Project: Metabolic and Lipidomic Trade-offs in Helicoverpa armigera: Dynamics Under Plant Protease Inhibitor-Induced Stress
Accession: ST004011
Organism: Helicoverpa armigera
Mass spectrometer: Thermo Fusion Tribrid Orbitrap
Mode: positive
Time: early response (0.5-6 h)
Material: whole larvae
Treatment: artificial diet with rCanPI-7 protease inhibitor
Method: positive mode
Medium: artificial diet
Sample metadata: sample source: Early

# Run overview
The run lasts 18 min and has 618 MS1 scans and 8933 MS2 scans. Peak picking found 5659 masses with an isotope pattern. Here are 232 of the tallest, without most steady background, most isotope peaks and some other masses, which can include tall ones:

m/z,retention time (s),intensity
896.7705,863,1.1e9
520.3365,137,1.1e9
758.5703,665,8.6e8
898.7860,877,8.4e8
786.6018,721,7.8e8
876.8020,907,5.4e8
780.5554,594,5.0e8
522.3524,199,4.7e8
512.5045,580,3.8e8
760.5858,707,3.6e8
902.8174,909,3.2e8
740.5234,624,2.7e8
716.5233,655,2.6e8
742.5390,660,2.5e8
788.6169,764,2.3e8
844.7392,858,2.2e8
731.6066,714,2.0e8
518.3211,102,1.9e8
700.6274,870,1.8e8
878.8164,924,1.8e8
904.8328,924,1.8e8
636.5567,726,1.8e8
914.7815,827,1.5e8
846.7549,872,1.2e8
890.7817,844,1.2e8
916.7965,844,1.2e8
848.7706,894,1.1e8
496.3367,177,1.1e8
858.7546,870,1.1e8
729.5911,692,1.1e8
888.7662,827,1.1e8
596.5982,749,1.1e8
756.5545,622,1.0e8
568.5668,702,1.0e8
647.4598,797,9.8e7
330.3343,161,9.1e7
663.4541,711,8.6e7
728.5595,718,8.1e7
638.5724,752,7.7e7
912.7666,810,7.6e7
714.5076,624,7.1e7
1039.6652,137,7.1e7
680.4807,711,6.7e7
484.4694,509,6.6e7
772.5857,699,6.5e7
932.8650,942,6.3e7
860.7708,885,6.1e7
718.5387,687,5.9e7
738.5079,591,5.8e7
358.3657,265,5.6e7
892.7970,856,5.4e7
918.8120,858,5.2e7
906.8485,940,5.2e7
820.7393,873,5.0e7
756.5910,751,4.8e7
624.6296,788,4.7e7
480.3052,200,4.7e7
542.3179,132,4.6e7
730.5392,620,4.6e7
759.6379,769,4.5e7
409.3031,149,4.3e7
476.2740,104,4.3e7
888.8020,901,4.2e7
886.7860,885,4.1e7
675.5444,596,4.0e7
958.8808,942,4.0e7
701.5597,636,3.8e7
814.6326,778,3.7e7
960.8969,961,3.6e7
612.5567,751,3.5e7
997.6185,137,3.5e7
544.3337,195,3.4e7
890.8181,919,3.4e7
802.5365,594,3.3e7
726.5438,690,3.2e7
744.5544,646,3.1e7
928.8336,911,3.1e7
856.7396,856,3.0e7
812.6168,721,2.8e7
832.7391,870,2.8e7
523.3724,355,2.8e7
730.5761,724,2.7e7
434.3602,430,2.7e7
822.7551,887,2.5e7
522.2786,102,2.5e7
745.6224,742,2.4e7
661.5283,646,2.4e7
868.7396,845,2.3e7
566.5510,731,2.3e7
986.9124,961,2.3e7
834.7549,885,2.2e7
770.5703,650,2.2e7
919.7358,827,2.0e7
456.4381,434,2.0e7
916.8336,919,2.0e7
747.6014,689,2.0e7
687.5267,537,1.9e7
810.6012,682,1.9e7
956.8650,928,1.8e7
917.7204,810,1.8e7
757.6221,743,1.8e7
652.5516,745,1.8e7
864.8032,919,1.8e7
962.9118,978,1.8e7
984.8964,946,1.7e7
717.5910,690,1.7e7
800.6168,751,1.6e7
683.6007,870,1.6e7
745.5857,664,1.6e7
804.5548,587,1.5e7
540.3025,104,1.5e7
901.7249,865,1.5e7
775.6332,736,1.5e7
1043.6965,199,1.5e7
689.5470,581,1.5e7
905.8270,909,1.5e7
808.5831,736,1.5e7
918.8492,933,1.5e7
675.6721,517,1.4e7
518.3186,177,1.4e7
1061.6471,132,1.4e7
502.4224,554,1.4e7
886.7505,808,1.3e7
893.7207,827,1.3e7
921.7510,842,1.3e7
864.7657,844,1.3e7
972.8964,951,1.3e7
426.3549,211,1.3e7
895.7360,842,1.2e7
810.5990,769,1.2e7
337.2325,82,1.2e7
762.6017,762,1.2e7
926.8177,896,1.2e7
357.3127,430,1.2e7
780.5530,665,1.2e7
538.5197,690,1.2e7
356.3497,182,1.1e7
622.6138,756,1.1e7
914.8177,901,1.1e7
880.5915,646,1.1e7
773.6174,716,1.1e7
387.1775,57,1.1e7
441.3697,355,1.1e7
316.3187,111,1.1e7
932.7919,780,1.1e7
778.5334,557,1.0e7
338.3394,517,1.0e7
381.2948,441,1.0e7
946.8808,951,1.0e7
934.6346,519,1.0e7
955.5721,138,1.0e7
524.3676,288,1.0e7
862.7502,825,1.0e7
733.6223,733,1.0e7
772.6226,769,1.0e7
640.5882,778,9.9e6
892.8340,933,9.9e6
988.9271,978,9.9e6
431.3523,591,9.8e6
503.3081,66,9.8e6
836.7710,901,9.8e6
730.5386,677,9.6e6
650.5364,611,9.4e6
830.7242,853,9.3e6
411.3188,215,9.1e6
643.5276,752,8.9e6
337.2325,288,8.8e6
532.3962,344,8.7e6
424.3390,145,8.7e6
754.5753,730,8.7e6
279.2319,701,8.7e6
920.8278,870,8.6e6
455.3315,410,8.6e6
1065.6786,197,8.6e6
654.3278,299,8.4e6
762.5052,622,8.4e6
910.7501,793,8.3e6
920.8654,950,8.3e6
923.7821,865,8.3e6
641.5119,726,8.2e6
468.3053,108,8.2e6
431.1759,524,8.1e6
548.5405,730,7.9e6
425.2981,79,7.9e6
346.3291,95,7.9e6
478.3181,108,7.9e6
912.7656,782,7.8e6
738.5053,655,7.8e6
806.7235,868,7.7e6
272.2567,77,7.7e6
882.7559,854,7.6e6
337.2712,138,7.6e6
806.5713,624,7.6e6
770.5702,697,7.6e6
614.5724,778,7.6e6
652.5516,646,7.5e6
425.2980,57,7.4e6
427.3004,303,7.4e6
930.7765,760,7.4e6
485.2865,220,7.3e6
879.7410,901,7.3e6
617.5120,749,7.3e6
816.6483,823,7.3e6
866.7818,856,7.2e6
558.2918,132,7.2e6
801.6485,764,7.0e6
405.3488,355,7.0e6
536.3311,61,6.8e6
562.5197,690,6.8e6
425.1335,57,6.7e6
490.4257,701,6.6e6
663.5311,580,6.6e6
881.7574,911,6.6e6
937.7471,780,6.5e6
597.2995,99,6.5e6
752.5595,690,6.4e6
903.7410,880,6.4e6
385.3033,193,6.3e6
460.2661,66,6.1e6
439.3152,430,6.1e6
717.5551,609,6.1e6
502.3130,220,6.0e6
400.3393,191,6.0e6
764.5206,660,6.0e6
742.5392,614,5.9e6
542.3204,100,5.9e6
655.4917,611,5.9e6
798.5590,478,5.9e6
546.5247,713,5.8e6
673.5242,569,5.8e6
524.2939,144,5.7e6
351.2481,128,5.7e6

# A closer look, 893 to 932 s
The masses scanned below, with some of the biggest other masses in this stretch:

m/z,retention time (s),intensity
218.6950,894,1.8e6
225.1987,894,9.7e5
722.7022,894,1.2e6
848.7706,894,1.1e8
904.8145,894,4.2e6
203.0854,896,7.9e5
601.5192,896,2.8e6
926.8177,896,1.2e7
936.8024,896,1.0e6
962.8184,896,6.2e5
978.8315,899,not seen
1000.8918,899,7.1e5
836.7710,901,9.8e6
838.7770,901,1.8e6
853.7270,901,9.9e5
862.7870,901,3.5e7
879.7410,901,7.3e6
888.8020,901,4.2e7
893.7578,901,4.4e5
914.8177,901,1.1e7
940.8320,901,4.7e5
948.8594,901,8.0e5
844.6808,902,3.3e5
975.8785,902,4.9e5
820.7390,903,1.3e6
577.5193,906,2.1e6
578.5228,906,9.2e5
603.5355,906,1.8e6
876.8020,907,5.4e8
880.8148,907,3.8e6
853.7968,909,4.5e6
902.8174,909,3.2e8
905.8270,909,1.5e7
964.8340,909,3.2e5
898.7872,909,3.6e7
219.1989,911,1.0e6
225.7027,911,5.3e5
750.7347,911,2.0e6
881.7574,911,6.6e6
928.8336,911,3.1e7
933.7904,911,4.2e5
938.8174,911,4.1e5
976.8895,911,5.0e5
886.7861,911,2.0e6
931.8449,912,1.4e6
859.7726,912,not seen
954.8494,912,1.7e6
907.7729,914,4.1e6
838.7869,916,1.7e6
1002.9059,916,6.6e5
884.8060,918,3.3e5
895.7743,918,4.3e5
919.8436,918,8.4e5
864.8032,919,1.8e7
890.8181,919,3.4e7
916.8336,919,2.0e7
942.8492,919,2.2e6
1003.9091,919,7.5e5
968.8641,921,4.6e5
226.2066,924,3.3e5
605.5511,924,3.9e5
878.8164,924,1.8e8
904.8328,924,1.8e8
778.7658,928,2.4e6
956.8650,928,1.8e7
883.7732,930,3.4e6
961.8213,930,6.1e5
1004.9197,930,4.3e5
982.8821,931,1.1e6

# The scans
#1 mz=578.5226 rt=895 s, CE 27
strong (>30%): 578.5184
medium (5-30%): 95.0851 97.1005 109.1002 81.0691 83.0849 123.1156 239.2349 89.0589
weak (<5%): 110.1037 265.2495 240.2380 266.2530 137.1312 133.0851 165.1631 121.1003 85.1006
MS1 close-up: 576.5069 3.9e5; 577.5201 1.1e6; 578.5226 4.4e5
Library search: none. Formula: undetermined. Fragments with one fitting formula: 165.1631 C12H21+, 121.1003 C9H13+, 97.1005 C7H13+, 95.0851 C7H11+, 89.0589 C4H9O2+, 85.1006 C6H13+, 83.0849 C6H11+, 81.0691 C6H9+. Commonly read as 89.0589 (polyethylene glycol unit), though other structures fit.

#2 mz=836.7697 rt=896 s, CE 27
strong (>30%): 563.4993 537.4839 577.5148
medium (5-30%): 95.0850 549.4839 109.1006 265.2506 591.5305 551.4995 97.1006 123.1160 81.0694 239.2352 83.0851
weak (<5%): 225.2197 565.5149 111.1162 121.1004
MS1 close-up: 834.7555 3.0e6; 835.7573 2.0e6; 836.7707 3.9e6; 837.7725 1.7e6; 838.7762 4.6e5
Level 3: TG 49:1 | C52H98O6 | [M+NH4]+.
Annotated peaks: 591.5305 C38H71O4+; 577.5148 C37H69O4+; 565.5149 C36H69O4+; 563.4993 C36H67O4+; 551.4995 C35H67O4+; 549.4839 C35H65O4+; 537.4839 C34H65O4+; 265.2506 C18H33O+; 239.2352 C16H31O+; 225.2197 C15H29O+; 123.1160 C9H15+; 111.1162 C8H15+; 109.1006 C8H13+; 97.1006 C7H13+; 95.0850 C7H11+; 83.0851 C6H11+; 81.0694 C6H9+

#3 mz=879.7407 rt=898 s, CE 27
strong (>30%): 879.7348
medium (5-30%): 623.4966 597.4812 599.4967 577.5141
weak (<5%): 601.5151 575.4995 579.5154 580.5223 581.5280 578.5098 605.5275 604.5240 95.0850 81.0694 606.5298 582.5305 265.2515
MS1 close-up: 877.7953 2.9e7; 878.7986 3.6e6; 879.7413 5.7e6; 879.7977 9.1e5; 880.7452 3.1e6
Ion C55H100NaO6+, likely [M+Na]+ of C55H100O6; structure open. Likely class: Glycerolipids.
Annotated peaks: 879.7348 C55H100NaO6+ precursor; 623.4966 C39H68NaO4+; 605.5275 C40H70NaO2+; 265.2515 C18H33O+; 95.0850 C7H11+; 81.0694 C6H9+

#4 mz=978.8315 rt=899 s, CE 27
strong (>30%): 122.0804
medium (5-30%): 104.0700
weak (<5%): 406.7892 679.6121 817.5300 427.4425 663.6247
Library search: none. Formula: undetermined. Fragments with one fitting formula: 122.0804 C4H12NO3+, 104.0700 C4H10NO2+.

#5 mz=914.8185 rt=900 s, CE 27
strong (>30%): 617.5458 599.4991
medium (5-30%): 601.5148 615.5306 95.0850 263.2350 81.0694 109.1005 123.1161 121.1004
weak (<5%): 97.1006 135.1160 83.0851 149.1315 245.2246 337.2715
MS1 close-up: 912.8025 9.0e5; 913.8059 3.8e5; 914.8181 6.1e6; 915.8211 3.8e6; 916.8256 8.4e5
triacylglycerol; TG 55:4; C58H104O6; [M+NH4]+.
Annotated peaks: 617.5458 C40H73O4+; 615.5306 C40H71O4+; 601.5148 C39H69O4+; 599.4991 C39H67O4+; 263.2350 C18H31O+; 135.1160 C10H15+; 123.1161 C9H15+; 121.1004 C9H13+; 109.1005 C8H13+; 97.1006 C7H13+; 95.0850 C7H11+; 81.0694 C6H9+

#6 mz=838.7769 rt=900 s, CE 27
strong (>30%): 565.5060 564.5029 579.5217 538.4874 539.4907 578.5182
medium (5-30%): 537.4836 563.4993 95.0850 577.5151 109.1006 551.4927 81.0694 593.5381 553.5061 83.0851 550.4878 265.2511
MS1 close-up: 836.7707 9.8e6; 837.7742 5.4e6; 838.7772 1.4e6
The ion is C52H102NO6+. Likely class: Glycerolipids. What was isolated is the M+2 isotope of that ion.

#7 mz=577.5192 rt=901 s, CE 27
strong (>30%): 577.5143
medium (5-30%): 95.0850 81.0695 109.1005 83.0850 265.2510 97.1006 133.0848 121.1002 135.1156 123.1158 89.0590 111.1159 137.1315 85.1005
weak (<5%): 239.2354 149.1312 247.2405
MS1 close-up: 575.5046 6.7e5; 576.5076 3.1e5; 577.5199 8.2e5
Ion C37H69O4+, likely [M+H-H2O]+ of C37H70O5; structure open. Likely class: Glycerolipids.
Annotated peaks: 577.5143 C37H69O4+ precursor; 265.2510 C18H33O+; 247.2405 C18H31+; 239.2354 C16H31O+; 149.1312 C11H17+; 137.1315 C10H17+; 135.1156 C10H15+; 123.1158 C9H15+; 121.1002 C9H13+; 111.1159 C8H15+; 109.1005 C8H13+; 97.1006 C7H13+; 95.0850 C7H11+; 85.1005 C6H13+; 83.0850 C6H11+; 81.0695 C6H9+

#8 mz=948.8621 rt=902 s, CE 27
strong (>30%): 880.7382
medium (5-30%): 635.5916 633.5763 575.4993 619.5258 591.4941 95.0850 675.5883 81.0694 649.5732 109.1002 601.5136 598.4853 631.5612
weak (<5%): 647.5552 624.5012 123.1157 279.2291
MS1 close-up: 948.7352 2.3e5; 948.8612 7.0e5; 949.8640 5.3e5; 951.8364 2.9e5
The ion is C59H114NO7+. Much of the strong signal is not assigned to this ion.

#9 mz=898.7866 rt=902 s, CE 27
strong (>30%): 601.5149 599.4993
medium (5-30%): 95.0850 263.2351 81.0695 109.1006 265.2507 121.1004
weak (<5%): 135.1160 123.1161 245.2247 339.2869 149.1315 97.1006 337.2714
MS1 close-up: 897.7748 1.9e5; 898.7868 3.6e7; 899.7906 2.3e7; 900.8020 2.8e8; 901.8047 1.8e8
Lipid: TG 54:5 (C57H100O6, [M+NH4]+). Sum composition; the individual chains are not resolved.
Annotated peaks: 601.5149 C39H69O4+; 599.4993 C39H67O4+; 265.2507 C18H33O+; 263.2351 C18H31O+; 135.1160 C10H15+; 123.1161 C9H15+; 121.1004 C9H13+; 109.1006 C8H13+; 95.0850 C7H11+; 81.0695 C6H9+

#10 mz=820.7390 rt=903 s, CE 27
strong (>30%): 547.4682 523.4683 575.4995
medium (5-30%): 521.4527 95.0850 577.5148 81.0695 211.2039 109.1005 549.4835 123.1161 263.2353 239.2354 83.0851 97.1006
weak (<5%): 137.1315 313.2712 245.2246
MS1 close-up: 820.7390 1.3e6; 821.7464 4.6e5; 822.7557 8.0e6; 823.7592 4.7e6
Lipid: TG 48:2 (C51H94O6, [M+NH4]+).
Annotated peaks: 577.5148 C37H69O4+; 575.4995 C37H67O4+; 549.4835 C35H65O4+; 547.4682 C35H63O4+; 523.4683 C33H63O4+; 521.4527 C33H61O4+; 263.2353 C18H31O+; 239.2354 C16H31O+; 211.2039 C14H27O+; 123.1161 C9H15+; 109.1005 C8H13+; 97.1006 C7H13+; 95.0850 C7H11+; 83.0851 C6H11+; 81.0695 C6H9+

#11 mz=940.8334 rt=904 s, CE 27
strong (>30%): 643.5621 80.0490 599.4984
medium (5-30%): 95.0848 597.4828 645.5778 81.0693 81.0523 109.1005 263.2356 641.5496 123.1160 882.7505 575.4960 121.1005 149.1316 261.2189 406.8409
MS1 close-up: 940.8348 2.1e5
The ion is C60H110NO6+. Likely class: Glycerolipids.
Annotated peaks: 882.7505 C56H100NO6+ loss of C4H10; 645.5778 C42H77O4+; 643.5621 C42H75O4+; 641.5496 C42H73O4+; 599.4984 C39H67O4+; 597.4828 C39H65O4+; 575.4960 C37H67O4+; 263.2356 C18H31O+; 261.2189 C18H29O+; 149.1316 C11H17+; 123.1160 C9H15+; 121.1005 C9H13+; 109.1005 C8H13+; 95.0848 C7H11+; 81.0693 C6H9+

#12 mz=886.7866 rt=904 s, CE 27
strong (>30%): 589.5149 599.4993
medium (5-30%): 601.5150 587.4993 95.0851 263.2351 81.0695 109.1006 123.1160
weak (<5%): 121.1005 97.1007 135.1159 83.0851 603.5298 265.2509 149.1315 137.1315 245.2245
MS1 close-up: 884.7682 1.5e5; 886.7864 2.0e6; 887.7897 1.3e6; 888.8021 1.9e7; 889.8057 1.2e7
triacylglycerol; TG 53:4; C56H100O6; [M+NH4]+. Sum composition; the individual chains are not resolved.
Annotated peaks: 601.5150 C39H69O4+; 599.4993 C39H67O4+; 589.5149 C38H69O4+; 587.4993 C38H67O4+; 263.2351 C18H31O+; 135.1159 C10H15+; 123.1160 C9H15+; 121.1005 C9H13+; 109.1006 C8H13+; 97.1007 C7H13+; 95.0851 C7H11+; 81.0695 C6H9+

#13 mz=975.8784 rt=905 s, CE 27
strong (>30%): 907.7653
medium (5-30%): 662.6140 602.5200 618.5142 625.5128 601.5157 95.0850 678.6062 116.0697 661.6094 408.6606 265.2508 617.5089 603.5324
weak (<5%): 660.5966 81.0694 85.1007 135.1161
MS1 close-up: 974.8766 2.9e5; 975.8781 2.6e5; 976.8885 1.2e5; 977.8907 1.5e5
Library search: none. Formula: undetermined. Fragments with one fitting formula: 116.0697 C5H10NO2+, 95.0850 C7H11+.

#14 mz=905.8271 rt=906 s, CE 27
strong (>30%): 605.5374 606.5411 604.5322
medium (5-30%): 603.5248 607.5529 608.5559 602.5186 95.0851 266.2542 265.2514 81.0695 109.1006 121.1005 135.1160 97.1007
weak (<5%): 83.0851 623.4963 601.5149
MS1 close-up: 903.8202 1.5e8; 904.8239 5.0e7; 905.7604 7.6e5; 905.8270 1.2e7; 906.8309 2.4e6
The ion is C56H109N2O6+. This ion alone may not settle the call.
Annotated peaks: 623.4963 C36H67N2O6+; 608.5559 C38H74NO4+; 606.5411 C38H72NO4+; 603.5248 C34H71N2O6+; 601.5149 C34H69N2O6+; 265.2514 C18H33O+; 135.1160 C10H15+; 121.1005 C9H13+; 109.1006 C8H13+; 97.1007 C7H13+; 95.0851 C7H11+; 83.0851 C6H11+; 81.0695 C6H9+

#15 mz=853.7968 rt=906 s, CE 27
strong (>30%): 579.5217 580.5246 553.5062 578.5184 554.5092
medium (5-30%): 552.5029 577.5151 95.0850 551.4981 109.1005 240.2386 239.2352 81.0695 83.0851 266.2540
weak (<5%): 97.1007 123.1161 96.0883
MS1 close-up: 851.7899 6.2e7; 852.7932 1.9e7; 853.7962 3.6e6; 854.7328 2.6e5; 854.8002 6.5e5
The ion is C52H105N2O6+. This ion alone may not settle the call.
Annotated peaks: 580.5246 C36H70NO4+; 577.5151 C32H69N2O6+; 554.5092 C34H68NO4+; 551.4981 C35H67O4+; 239.2352 C16H31O+; 123.1161 C9H15+; 109.1005 C8H13+; 97.1007 C7H13+; 95.0850 C7H11+; 83.0851 C6H11+; 81.0695 C6H9+

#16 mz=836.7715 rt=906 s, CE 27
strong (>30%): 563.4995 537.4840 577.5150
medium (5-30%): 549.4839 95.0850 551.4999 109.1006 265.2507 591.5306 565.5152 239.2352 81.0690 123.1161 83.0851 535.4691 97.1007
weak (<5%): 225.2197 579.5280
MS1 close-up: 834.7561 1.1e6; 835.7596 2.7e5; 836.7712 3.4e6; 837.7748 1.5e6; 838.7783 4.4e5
triacylglycerol; TG 49:1; C52H98O6; [M+NH4]+.
Annotated peaks: 591.5306 C38H71O4+; 579.5280 C37H71O4+; 577.5150 C37H69O4+; 565.5152 C36H69O4+; 563.4995 C36H67O4+; 551.4999 C35H67O4+; 549.4839 C35H65O4+; 537.4840 C34H65O4+; 535.4691 C34H63O4+; 265.2507 C18H33O+; 239.2352 C16H31O+; 225.2197 C15H29O+; 123.1161 C9H15+; 109.1006 C8H13+; 97.1007 C7H13+; 95.0850 C7H11+; 83.0851 C6H11+; 81.0690 C6H9+

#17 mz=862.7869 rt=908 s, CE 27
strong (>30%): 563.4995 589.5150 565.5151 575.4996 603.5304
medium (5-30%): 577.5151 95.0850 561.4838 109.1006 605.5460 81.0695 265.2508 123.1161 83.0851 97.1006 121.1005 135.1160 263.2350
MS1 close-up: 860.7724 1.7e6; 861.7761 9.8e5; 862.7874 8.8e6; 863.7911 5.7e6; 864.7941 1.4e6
Lipid: TG 51:2 (C54H100O6, [M+NH4]+).
Annotated peaks: 605.5460 C39H73O4+; 603.5304 C39H71O4+; 589.5150 C38H69O4+; 577.5151 C37H69O4+; 575.4996 C37H67O4+; 565.5151 C36H69O4+; 563.4995 C36H67O4+; 561.4838 C36H65O4+; 265.2508 C18H33O+; 263.2350 C18H31O+; 135.1160 C10H15+; 123.1161 C9H15+; 121.1005 C9H13+; 109.1006 C8H13+; 97.1006 C7H13+; 95.0850 C7H11+; 83.0851 C6H11+; 81.0695 C6H9+

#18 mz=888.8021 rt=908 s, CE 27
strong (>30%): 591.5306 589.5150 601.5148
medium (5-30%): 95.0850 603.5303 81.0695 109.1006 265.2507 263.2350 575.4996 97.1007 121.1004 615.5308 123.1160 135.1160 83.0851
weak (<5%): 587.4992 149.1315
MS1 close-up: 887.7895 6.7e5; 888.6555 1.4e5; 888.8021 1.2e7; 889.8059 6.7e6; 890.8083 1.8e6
Level 3: TG 53:3 | C56H102O6 | [M+NH4]+.
Annotated peaks: 615.5308 C40H71O4+; 603.5303 C39H71O4+; 601.5148 C39H69O4+; 591.5306 C38H71O4+; 589.5150 C38H69O4+; 587.4992 C38H67O4+; 575.4996 C37H67O4+; 265.2507 C18H33O+; 263.2350 C18H31O+; 149.1315 C11H17+; 135.1160 C10H15+; 123.1160 C9H15+; 121.1004 C9H13+; 109.1006 C8H13+; 97.1007 C7H13+; 95.0850 C7H11+; 83.0851 C6H11+; 81.0695 C6H9+

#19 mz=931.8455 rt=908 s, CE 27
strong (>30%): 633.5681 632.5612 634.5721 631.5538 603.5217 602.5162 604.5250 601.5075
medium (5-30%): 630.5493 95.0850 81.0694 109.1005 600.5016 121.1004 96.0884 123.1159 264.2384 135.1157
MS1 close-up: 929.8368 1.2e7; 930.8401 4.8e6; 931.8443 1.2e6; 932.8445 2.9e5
The ion is C58H111N2O6+. This ion alone may not settle the call.
Annotated peaks: 634.5721 C40H76NO4+; 632.5612 C40H74NO4+; 631.5538 C36H75N2O6+; 604.5250 C38H70NO4+; 601.5075 C34H69N2O6+; 135.1157 C10H15+; 123.1159 C9H15+; 121.1004 C9H13+; 109.1005 C8H13+; 95.0850 C7H11+; 81.0694 C6H9+

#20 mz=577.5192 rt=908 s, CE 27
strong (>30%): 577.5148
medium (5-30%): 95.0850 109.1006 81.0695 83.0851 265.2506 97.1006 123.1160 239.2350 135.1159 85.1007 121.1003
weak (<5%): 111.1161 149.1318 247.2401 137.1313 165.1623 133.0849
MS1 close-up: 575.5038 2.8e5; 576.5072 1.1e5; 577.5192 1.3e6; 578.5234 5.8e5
The ion is C37H69O4+. Likely class: Glycerolipids.
Annotated peaks: 577.5148 C37H69O4+ precursor; 265.2506 C18H33O+; 247.2401 C18H31+; 239.2350 C16H31O+; 165.1623 C12H21+; 149.1318 C11H17+; 137.1313 C10H17+; 135.1159 C10H15+; 123.1160 C9H15+; 121.1003 C9H13+; 111.1161 C8H15+; 109.1006 C8H13+; 97.1006 C7H13+; 95.0850 C7H11+; 85.1007 C6H13+; 83.0851 C6H11+; 81.0695 C6H9+

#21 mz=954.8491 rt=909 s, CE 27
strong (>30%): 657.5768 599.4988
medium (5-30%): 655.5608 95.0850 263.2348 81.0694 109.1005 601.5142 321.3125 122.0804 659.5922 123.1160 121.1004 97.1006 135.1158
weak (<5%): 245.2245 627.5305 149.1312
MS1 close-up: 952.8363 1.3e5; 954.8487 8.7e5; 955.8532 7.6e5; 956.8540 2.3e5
[M+NH4]+ of TG 58:5, C61H108O6 (rule-based lipid annotation).
Annotated peaks: 659.5922 C43H79O4+; 657.5768 C43H77O4+; 655.5608 C43H75O4+; 601.5142 C39H69O4+; 599.4988 C39H67O4+; 321.3125 C22H41O+; 263.2348 C18H31O+; 135.1158 C10H15+; 123.1160 C9H15+; 122.0804 C4H12NO3+; 121.1004 C9H13+; 109.1005 C8H13+; 97.1006 C7H13+; 95.0850 C7H11+; 81.0694 C6H9+

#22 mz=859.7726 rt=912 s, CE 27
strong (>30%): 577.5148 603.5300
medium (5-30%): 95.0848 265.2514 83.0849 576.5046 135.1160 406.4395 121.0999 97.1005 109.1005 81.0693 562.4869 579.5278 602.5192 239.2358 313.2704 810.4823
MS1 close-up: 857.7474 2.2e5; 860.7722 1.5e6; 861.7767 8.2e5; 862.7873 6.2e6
Ion C55H103O6+, likely [M+H]+ of C55H102O6; structure open. Likely class: Glycerolipids.
Annotated peaks: 603.5300 C39H71O4+; 579.5278 C37H71O4+; 577.5148 C37H69O4+; 313.2704 C19H37O3+; 265.2514 C18H33O+; 239.2358 C16H31O+; 135.1160 C10H15+; 121.0999 C9H13+; 109.1005 C8H13+; 97.1005 C7H13+; 95.0848 C7H11+; 83.0849 C6H11+; 81.0693 C6H9+

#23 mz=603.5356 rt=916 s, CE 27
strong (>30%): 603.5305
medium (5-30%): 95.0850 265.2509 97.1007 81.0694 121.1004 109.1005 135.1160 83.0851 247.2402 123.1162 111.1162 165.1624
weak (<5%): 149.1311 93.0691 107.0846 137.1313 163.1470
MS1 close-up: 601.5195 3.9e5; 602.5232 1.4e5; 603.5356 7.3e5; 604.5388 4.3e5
The ion is C39H71O4+. Likely class: Glycerolipids.
Annotated peaks: 603.5305 C39H71O4+ precursor; 265.2509 C18H33O+; 247.2402 C18H31+; 165.1624 C12H21+; 163.1470 C12H19+; 149.1311 C11H17+; 137.1313 C10H17+; 135.1160 C10H15+; 123.1162 C9H15+; 121.1004 C9H13+; 111.1162 C8H15+; 109.1005 C8H13+; 107.0846 C8H11+; 97.1007 C7H13+; 95.0850 C7H11+; 93.0691 C7H9+; 83.0851 C6H11+; 81.0694 C6H9+

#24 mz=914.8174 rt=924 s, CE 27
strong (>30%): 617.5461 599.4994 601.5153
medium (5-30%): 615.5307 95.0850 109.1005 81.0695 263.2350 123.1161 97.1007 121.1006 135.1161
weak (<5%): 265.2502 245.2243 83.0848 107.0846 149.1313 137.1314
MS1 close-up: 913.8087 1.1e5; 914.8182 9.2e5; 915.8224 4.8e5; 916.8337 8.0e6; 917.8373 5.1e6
[M+NH4]+ of TG 55:4, C58H104O6 (rule-based lipid annotation).
Annotated peaks: 617.5461 C40H73O4+; 615.5307 C40H71O4+; 601.5153 C39H69O4+; 599.4994 C39H67O4+; 265.2502 C18H33O+; 263.2350 C18H31O+; 245.2243 C18H29+; 135.1161 C10H15+; 123.1161 C9H15+; 121.1006 C9H13+; 109.1005 C8H13+; 97.1007 C7H13+; 95.0850 C7H11+; 81.0695 C6H9+

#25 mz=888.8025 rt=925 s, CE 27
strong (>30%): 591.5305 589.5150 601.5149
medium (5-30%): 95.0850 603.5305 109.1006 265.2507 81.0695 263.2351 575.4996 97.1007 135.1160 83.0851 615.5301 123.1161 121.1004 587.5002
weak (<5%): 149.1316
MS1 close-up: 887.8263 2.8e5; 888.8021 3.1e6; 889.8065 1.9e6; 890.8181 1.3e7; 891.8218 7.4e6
Level 3: TG 53:3 | C56H102O6 | [M+NH4]+. Sum composition; the individual chains are not resolved.
Annotated peaks: 615.5301 C40H71O4+; 603.5305 C39H71O4+; 601.5149 C39H69O4+; 591.5305 C38H71O4+; 589.5150 C38H69O4+; 587.5002 C38H67O4+; 575.4996 C37H67O4+; 265.2507 C18H33O+; 263.2351 C18H31O+; 149.1316 C11H17+; 135.1160 C10H15+; 123.1161 C9H15+; 121.1004 C9H13+; 109.1006 C8H13+; 97.1007 C7H13+; 95.0850 C7H11+; 83.0851 C6H11+; 81.0695 C6H9+

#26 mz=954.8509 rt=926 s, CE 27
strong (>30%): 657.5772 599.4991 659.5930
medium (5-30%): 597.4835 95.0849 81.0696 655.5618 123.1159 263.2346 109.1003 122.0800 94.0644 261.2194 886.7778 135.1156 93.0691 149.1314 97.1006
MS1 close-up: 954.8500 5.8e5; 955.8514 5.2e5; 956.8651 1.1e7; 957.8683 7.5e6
Level 3: TG 58:5 | C61H108O6 | [M+NH4]+.
Annotated peaks: 886.7778 C56H104NO6+ loss of C5H8; 659.5930 C43H79O4+; 657.5772 C43H77O4+; 655.5618 C43H75O4+; 599.4991 C39H67O4+; 597.4835 C39H65O4+; 263.2346 C18H31O+; 261.2194 C18H29O+; 149.1314 C11H17+; 135.1156 C10H15+; 123.1159 C9H15+; 122.0800 C4H12NO3+; 109.1003 C8H13+; 97.1006 C7H13+; 95.0849 C7H11+; 94.0644 C6H8N+; 93.0691 C7H9+; 81.0696 C6H9+

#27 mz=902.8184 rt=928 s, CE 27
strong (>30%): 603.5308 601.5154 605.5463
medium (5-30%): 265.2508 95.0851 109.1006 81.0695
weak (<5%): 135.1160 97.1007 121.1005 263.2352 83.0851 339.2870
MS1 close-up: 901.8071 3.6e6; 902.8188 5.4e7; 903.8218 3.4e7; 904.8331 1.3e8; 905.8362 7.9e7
triacylglycerol; TG 54:3; C57H104O6; [M+NH4]+.
Annotated peaks: 605.5463 C39H73O4+; 603.5308 C39H71O4+; 601.5154 C39H69O4+; 265.2508 C18H33O+; 135.1160 C10H15+; 109.1006 C8H13+; 97.1007 C7H13+; 95.0851 C7H11+; 81.0695 C6H9+

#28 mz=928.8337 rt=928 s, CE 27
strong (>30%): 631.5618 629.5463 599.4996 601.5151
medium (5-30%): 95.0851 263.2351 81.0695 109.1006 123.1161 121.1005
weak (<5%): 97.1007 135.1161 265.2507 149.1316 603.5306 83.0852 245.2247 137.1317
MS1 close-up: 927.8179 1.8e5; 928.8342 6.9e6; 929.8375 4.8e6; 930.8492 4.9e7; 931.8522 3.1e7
[M+NH4]+ of TG 56:4, C59H106O6 (rule-based lipid annotation).
Annotated peaks: 631.5618 C41H75O4+; 629.5463 C41H73O4+; 603.5306 C39H71O4+; 601.5151 C39H69O4+; 599.4996 C39H67O4+; 265.2507 C18H33O+; 263.2351 C18H31O+; 149.1316 C11H17+; 135.1161 C10H15+; 123.1161 C9H15+; 121.1005 C9H13+; 109.1006 C8H13+; 97.1007 C7H13+; 95.0851 C7H11+; 81.0695 C6H9+

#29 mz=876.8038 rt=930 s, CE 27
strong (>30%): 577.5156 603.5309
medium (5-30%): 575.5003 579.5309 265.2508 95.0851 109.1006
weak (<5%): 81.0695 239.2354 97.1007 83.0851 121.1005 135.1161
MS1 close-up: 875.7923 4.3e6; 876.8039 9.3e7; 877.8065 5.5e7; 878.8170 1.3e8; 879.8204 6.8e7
Level 3: TG 52:2 | C55H102O6 | [M+NH4]+.
Annotated peaks: 603.5309 C39H71O4+; 579.5309 C37H71O4+; 577.5156 C37H69O4+; 575.5003 C37H67O4+; 265.2508 C18H33O+; 239.2354 C16H31O+; 109.1006 C8H13+; 95.0851 C7H11+; 81.0695 C6H9+

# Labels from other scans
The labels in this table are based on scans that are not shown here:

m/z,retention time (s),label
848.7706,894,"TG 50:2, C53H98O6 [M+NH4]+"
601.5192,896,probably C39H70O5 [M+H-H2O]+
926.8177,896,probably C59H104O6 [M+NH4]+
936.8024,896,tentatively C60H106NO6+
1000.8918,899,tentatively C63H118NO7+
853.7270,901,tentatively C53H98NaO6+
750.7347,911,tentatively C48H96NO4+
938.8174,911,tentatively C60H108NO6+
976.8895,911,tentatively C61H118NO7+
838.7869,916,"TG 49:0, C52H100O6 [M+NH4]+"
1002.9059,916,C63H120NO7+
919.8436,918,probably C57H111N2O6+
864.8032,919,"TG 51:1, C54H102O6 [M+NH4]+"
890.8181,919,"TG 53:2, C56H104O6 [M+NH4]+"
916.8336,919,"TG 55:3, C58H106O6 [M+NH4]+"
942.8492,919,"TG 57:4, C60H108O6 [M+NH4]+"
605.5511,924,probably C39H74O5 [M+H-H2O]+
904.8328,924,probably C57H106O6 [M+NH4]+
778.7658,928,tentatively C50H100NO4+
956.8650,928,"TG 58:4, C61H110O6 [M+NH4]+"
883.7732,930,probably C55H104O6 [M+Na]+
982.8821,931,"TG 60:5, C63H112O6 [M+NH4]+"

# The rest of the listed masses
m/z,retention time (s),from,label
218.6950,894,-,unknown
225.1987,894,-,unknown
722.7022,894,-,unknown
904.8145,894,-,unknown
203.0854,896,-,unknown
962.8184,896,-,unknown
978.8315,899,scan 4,unknown
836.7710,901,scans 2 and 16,"TG 49:1, C52H98O6 [M+NH4]+"
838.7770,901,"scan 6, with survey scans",probably an isotope peak of 836.7710
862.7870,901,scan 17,"TG 51:2, C54H100O6 [M+NH4]+"
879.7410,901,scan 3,probably C55H100O6 [M+Na]+
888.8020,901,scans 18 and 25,"TG 53:3, C56H102O6 [M+NH4]+"
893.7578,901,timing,probably [M+Na]+ of the molecule that gives 888.8020 (TG 53:3)
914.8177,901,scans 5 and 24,"TG 55:4, C58H104O6 [M+NH4]+"
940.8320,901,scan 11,C60H110NO6+
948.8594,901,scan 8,probably C59H114NO7+ (the spectrum may be mixed)
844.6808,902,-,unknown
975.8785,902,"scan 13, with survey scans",probably an isotope peak of 974.8756
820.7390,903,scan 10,"TG 48:2, C51H94O6 [M+NH4]+"
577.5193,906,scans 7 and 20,probably C37H70O5 [M+H-H2O]+
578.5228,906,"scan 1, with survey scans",probably an isotope peak of 577.5193
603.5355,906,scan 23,C39H71O4+
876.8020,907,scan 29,"TG 52:2, C55H102O6 [M+NH4]+"
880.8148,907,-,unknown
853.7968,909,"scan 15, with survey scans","probably an isotope peak of 850.7869, and not the ion that its scan alone suggests"
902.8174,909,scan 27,"TG 54:3, C57H104O6 [M+NH4]+"
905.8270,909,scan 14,probably C56H109N2O6+
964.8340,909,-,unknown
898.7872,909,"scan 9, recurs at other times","TG 54:5, C57H100O6 [M+NH4]+ (perhaps background, or a peak's tail)"
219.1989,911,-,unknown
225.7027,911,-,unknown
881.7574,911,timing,probably [M+Na]+ of the molecule that gives 876.8020 (TG 52:2)
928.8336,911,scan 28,"TG 56:4, C59H106O6 [M+NH4]+"
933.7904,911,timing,probably [M+Na]+ of the molecule that gives 928.8336 (TG 56:4)
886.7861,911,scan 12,"TG 53:4, C56H100O6 [M+NH4]+"
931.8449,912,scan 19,probably C58H111N2O6+
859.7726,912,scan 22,"probably C55H102O6 [M+H]+ (not in the survey scan, so doubtful)"
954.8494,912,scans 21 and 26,"TG 58:5, C61H108O6 [M+NH4]+"
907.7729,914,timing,probably [M+Na]+ of the molecule that gives 902.8174 (TG 54:3)
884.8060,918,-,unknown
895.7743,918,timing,probably [M+Na]+ of the molecule that gives 890.8181 (TG 53:2)
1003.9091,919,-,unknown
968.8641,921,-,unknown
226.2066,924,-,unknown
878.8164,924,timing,probably [M+NH4]+ of the molecule that gives 883.7732 (C55H104O6)
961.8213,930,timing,probably [M+Na]+ of the molecule that gives 956.8650 (TG 58:4)
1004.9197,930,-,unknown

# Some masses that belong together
- At 901 s, 2 masses probably come from one molecule, TG 53:3 (C56H102O6): 888.8020 [M+NH4]+ and 893.7578 [M+Na]+.
- At 907 s, 2 masses probably come from one molecule, TG 52:2 (C55H102O6): 876.8020 [M+NH4]+ and 881.7574 [M+Na]+.
- At 909 s, 2 masses probably come from one molecule, TG 54:3 (C57H104O6): 902.8174 [M+NH4]+ and 907.7729 [M+Na]+.
- At 911 s, 2 masses probably come from one molecule, TG 56:4 (C59H106O6): 928.8336 [M+NH4]+ and 933.7904 [M+Na]+.
- At 919 s, 2 masses probably come from one molecule, TG 53:2 (C56H104O6): 890.8181 [M+NH4]+ and 895.7743 [M+Na]+.
- At 928 s, 2 masses probably come from one molecule, TG 58:4 (C61H110O6): 956.8650 [M+NH4]+ and 961.8213 [M+Na]+.
- At 930 s, 2 masses probably come from one molecule, C55H104O6: 883.7732 [M+Na]+ and 878.8164 [M+NH4]+.